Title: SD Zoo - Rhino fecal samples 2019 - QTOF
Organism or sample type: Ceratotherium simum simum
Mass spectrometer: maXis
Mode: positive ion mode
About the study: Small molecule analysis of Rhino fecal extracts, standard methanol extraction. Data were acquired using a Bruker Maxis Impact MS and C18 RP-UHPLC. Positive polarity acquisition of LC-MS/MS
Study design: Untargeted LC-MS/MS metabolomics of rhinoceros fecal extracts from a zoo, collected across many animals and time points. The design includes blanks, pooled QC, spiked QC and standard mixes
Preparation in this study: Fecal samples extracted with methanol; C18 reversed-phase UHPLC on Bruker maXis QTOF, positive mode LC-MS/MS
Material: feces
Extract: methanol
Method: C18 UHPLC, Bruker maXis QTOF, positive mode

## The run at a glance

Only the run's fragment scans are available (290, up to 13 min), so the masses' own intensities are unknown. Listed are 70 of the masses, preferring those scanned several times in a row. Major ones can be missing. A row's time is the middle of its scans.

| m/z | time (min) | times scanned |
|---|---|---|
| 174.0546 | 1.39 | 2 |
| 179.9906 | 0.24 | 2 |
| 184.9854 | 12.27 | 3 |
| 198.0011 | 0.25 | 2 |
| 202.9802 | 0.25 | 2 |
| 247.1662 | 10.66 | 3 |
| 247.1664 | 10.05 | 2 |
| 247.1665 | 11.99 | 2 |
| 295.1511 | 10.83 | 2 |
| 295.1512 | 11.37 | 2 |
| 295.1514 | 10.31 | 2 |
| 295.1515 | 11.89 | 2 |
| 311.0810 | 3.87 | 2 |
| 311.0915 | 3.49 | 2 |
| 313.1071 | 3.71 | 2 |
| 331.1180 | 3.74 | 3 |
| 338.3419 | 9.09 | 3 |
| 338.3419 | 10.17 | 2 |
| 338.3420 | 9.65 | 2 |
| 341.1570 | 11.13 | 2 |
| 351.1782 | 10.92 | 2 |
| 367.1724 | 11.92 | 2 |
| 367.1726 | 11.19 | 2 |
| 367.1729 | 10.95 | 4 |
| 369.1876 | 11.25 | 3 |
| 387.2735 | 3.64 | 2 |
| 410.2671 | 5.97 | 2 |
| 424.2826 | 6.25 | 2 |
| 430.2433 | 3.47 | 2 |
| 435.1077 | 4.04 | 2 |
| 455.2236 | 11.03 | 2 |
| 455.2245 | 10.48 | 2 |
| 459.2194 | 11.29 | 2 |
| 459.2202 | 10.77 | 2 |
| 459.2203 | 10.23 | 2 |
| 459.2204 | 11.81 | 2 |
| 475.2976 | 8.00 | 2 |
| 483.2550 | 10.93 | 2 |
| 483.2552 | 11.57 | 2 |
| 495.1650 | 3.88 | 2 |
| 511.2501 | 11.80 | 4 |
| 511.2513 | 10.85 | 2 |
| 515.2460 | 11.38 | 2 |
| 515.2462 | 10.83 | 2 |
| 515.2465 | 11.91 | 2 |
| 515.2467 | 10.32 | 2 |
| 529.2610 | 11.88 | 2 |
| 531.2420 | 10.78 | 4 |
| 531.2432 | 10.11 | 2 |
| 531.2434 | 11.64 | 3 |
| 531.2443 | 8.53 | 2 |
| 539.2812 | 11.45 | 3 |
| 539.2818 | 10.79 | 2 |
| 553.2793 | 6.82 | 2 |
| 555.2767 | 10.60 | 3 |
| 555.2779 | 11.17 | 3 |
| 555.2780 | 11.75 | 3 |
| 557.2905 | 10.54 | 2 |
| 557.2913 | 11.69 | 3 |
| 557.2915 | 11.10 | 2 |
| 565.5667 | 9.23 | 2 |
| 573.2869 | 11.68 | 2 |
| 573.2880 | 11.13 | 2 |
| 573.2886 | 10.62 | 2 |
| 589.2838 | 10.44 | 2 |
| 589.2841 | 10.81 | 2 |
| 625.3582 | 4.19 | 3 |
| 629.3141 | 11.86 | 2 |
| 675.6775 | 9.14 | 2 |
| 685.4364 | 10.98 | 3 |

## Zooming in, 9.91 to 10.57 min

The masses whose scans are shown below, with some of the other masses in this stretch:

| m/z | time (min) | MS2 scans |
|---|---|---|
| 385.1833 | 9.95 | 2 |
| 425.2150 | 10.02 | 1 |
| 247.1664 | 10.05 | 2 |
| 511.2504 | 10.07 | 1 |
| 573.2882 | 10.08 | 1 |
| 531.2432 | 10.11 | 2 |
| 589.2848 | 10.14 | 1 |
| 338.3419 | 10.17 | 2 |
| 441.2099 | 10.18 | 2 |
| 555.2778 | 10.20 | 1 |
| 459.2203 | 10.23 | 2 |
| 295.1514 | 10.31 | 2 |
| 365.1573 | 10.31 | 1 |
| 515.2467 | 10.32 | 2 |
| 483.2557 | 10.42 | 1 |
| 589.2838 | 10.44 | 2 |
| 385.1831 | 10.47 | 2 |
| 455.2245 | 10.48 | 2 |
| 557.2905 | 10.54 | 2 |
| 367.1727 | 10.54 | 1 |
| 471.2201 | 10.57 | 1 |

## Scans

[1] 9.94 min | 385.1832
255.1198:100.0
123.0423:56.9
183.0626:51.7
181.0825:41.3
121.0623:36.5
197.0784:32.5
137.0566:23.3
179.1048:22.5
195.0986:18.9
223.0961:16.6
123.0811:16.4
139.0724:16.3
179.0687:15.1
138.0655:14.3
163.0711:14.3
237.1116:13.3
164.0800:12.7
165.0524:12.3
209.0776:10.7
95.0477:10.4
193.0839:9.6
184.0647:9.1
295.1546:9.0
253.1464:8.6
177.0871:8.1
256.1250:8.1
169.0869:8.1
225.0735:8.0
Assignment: Tentative composition C17H30NaO8+.
Annotated peaks:
  m/z 95.0477 C4H8NaO+
  m/z 123.0811 C8H11O+
  m/z 139.0724 C6H12NaO2+
  m/z 169.0869 C9H13O3+
  m/z 225.0735 C9H14NaO5+

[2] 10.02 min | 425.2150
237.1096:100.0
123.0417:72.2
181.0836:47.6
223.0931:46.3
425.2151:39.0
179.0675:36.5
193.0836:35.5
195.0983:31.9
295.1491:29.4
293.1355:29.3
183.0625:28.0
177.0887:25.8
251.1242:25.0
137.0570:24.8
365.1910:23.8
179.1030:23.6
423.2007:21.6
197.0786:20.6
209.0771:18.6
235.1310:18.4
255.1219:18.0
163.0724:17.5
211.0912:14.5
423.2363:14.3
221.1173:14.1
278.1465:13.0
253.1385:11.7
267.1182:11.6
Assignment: Likely formula C20H34O8 ([M+Na]+, ion C20H34NaO8+). A better scan would help confirm this.
Annotated peaks:
  m/z 163.0724 C8H12NaO2+
  m/z 221.1173 C13H17O3+
  m/z 251.1242 C12H20NaO4+
  m/z 293.1355 C14H22NaO5+
  m/z 365.1910 C18H30NaO6+ loss of C2H4O2
  m/z 425.2151 precursor

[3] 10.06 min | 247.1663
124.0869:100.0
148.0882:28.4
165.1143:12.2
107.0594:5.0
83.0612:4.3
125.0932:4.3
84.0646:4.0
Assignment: Tentative composition C12H19N6+.
Annotated peaks:
  m/z 83.0612 C4H7N2+
  m/z 107.0594 C6H7N2+
  m/z 124.0869 C6H10N3+
  m/z 148.0882 C8H10N3+ loss of C4H9N3
  m/z 165.1143 C8H13N4+ loss of C4H6N2

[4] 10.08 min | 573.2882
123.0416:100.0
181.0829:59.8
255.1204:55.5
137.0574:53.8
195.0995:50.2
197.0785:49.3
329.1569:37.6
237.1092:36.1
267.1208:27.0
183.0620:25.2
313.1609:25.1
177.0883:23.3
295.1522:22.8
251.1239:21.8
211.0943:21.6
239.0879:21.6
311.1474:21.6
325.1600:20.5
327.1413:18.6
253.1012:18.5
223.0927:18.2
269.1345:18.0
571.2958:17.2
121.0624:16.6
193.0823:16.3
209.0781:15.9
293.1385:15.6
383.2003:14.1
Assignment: Ranked ion formulas (unconfirmed): C26H46NaO12+, score 0.13.

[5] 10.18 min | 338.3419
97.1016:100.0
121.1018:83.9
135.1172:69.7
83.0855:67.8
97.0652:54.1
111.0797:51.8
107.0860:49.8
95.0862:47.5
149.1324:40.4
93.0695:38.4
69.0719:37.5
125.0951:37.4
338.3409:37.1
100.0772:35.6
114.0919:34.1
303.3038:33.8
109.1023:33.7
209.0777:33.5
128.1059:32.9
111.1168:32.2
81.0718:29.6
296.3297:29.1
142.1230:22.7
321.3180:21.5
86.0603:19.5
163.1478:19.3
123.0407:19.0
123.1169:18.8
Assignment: Likely formula C22H43NO ([M+H]+, ion C22H44NO+). Class: Fatty Acyls.
Annotated peaks:
  m/z 83.0855 C6H11+
  m/z 86.0603 C4H8NO+
  m/z 93.0695 C7H9+
  m/z 95.0862 C7H11+
  m/z 97.0652 C6H9O+
  m/z 97.1016 C7H13+
  m/z 107.0860 C8H11+
  m/z 109.1023 C8H13+
  m/z 111.0797 C7H11O+
  m/z 111.1168 C8H15+
  m/z 114.0919 C6H12NO+
  m/z 121.1018 C9H13+
  m/z 123.1169 C9H15+
  m/z 125.0951 C8H13O+
  m/z 128.1059 C7H14NO+
  m/z 135.1172 C10H15+
  m/z 142.1230 C8H16NO+
  m/z 149.1324 C11H17+
  m/z 163.1478 C12H19+
  m/z 296.3297 C20H42N+ loss of C2H2O
  m/z 303.3038 C22H39+ loss of H2O + NH3
  m/z 321.3180 C22H41O+ loss of NH3
  m/z 338.3409 precursor

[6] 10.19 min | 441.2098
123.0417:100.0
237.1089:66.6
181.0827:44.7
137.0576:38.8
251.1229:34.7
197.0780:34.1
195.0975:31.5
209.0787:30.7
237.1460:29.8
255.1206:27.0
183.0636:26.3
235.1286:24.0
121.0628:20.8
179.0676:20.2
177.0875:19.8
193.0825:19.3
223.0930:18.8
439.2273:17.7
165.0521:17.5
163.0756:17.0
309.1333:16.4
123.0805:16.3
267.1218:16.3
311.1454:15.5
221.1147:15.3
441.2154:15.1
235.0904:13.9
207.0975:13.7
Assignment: Likely formula C20H34O9 ([M+Na]+, ion C20H34NaO9+). A better scan would help confirm this.
Annotated peaks:
  m/z 123.0805 C8H11O+
  m/z 163.0756 C10H11O2+
  m/z 221.1147 C11H18NaO3+
  m/z 237.1460 C12H22NaO3+
  m/z 309.1333 C14H22NaO6+
  m/z 311.1454 C14H24NaO6+

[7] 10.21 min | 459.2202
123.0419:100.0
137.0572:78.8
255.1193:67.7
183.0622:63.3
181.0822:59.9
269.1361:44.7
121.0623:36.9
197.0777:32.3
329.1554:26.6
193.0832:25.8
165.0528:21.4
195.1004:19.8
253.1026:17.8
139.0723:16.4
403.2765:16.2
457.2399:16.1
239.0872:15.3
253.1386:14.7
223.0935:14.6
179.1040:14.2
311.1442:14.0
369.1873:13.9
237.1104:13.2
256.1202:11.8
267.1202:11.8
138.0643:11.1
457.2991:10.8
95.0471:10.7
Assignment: Tentative composition C20H36NaO10+. Another ion of the same compound would help confirm this.
Annotated peaks:
  m/z 95.0471 C4H8NaO+
  m/z 139.0723 C6H12NaO2+
  m/z 269.1361 C12H22NaO5+
  m/z 311.1442 C14H24NaO6+
  m/z 329.1554 C14H26NaO7+
  m/z 369.1873 C17H30NaO7+ loss of C3H6O3

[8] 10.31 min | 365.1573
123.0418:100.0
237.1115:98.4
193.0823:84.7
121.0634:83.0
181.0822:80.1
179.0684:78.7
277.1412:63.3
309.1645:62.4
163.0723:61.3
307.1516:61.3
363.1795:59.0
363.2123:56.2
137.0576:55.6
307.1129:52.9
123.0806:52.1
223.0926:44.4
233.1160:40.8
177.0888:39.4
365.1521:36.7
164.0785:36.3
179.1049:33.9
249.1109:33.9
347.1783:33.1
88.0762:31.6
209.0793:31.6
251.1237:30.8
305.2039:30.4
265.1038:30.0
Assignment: Losses from the precursor: C5H8O4 to 233.1160. Fragments with one fitting formula: 88.0762 C4H10NO+.

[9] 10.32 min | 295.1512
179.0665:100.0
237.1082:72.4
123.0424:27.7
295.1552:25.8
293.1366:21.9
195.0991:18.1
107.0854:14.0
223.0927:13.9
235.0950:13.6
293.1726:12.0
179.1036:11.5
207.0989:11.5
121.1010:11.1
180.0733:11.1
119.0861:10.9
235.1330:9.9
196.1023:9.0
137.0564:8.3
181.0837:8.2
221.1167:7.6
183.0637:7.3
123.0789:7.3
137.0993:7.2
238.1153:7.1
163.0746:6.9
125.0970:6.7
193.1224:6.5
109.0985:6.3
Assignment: Tentative composition C14H24NaO5+.
Candidates for C14H24O5 [M+Na]+, with the chance of each:
  1,2-bis[(4S)-2,2-dimethyl-1,3-dioxolan-4-yl]but-3-en-2-ol, C=CC(O)(CC1COC(C)(C)O1)C1COC(C)(C)O1, p=16%
  something else, p=84%
Annotated peaks:
  m/z 107.0854 C8H11+
  m/z 119.0861 C9H11+
  m/z 121.1010 C9H13+
  m/z 123.0789 C6H12NaO+
  m/z 125.0970 C8H13O+
  m/z 193.1224 C12H17O2+
  m/z 207.0989 C10H16NaO3+ loss of C4H8O2
  m/z 235.0950 C11H16NaO4+ loss of C3H8O

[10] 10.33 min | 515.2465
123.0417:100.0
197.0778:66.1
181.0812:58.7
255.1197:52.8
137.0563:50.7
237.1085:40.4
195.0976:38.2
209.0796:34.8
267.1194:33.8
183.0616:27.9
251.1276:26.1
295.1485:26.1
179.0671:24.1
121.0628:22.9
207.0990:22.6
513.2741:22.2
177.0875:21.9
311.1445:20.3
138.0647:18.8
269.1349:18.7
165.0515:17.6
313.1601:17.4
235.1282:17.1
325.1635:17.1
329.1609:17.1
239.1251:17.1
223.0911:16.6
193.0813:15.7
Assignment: Tentative composition C23H40NaO11+. A better scan would help confirm this.
Annotated peaks:
  m/z 207.0990 C10H16NaO3+
  m/z 239.1251 C11H20NaO4+
  m/z 311.1445 C14H24NaO6+
  m/z 313.1601 C14H26NaO6+
  m/z 329.1609 C16H25O7+

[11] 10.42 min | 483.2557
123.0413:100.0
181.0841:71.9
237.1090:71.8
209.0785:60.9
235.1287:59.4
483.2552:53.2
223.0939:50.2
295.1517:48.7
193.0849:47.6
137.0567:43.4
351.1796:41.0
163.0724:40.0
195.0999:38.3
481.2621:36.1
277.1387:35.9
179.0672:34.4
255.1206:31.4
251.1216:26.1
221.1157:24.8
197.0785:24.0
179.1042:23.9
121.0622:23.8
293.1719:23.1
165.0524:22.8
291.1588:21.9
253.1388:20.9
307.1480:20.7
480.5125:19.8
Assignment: Tentative composition C23H40NaO9+. A better scan would help confirm this.
Annotated peaks:
  m/z 163.0724 C8H12NaO2+
  m/z 291.1588 C15H24NaO4+
  m/z 293.1719 C15H26NaO4+
  m/z 351.1796 C17H28NaO6+
  m/z 483.2552 precursor

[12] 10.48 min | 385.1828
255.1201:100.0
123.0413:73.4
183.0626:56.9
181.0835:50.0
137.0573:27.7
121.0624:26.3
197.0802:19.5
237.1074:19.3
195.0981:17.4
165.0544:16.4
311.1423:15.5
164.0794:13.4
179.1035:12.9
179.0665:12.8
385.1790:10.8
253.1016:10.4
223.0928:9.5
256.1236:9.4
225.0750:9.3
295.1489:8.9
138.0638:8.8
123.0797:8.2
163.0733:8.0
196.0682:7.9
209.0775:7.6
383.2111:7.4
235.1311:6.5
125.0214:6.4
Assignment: Tentative composition C17H30NaO8+.
Annotated peaks:
  m/z 123.0797 C8H11O+
  m/z 125.0214 C4H6NaO3+
  m/z 163.0733 C8H12NaO2+
  m/z 225.0750 C9H14NaO5+

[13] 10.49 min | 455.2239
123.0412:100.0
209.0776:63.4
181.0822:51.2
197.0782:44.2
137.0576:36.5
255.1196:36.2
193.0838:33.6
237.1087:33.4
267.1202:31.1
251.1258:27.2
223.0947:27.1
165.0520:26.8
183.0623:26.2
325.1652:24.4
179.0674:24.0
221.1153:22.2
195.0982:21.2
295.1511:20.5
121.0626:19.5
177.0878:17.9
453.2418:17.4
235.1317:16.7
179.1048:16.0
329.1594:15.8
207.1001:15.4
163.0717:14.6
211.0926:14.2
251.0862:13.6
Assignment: Likely formula C21H36O9 ([M+Na]+, ion C21H36NaO9+). A better scan would help confirm this.
Annotated peaks:
  m/z 211.0926 C9H16NaO4+
  m/z 221.1153 C11H18NaO3+
  m/z 251.1258 C12H20NaO4+
  m/z 325.1652 C17H25O6+

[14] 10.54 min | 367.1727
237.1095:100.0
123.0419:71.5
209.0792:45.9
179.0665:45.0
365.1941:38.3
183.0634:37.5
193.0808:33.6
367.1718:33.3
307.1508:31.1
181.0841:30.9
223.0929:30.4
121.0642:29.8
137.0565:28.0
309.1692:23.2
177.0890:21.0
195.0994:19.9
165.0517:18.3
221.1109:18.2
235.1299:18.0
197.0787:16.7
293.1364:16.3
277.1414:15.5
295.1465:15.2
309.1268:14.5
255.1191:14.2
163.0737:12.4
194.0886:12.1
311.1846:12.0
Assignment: Likely formula C17H28O7 ([M+Na]+, ion C17H28NaO7+). A better scan would help confirm this.
Annotated peaks:
  m/z 163.0737 C8H12NaO2+
  m/z 277.1414 C14H22NaO4+ loss of C3H6O3
  m/z 307.1508 C15H24NaO5+ loss of C2H4O2
  m/z 367.1718 precursor

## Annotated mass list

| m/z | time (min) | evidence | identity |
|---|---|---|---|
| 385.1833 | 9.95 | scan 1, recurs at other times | tentatively C17H30NaO8+ (perhaps background, or a peak's tail) |
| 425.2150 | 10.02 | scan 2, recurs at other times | probably C20H34O8 [M+Na]+ (perhaps background, or a peak's tail) |
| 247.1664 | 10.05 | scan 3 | tentatively C12H19N6+ |
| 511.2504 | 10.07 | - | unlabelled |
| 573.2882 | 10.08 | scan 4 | unlabelled |
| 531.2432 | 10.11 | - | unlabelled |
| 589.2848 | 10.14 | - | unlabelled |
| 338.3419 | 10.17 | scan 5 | probably C22H43NO [M+H]+ |
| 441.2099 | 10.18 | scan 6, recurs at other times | probably C20H34O9 [M+Na]+ (perhaps background, or a peak's tail) |
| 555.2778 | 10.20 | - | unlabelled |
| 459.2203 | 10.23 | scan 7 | tentatively C20H36NaO10+ |
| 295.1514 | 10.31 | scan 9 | tentatively C14H24NaO5+ |
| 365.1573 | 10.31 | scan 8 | unlabelled |
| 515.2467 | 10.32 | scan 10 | tentatively C23H40NaO11+ |
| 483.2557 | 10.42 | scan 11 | tentatively C23H40NaO9+ |
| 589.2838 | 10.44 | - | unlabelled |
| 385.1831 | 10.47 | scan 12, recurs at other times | tentatively C17H30NaO8+ (perhaps background, or a peak's tail) |
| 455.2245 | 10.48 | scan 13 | probably C21H36O9 [M+Na]+ |
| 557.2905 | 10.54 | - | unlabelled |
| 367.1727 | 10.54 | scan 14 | probably C17H28O7 [M+Na]+ |
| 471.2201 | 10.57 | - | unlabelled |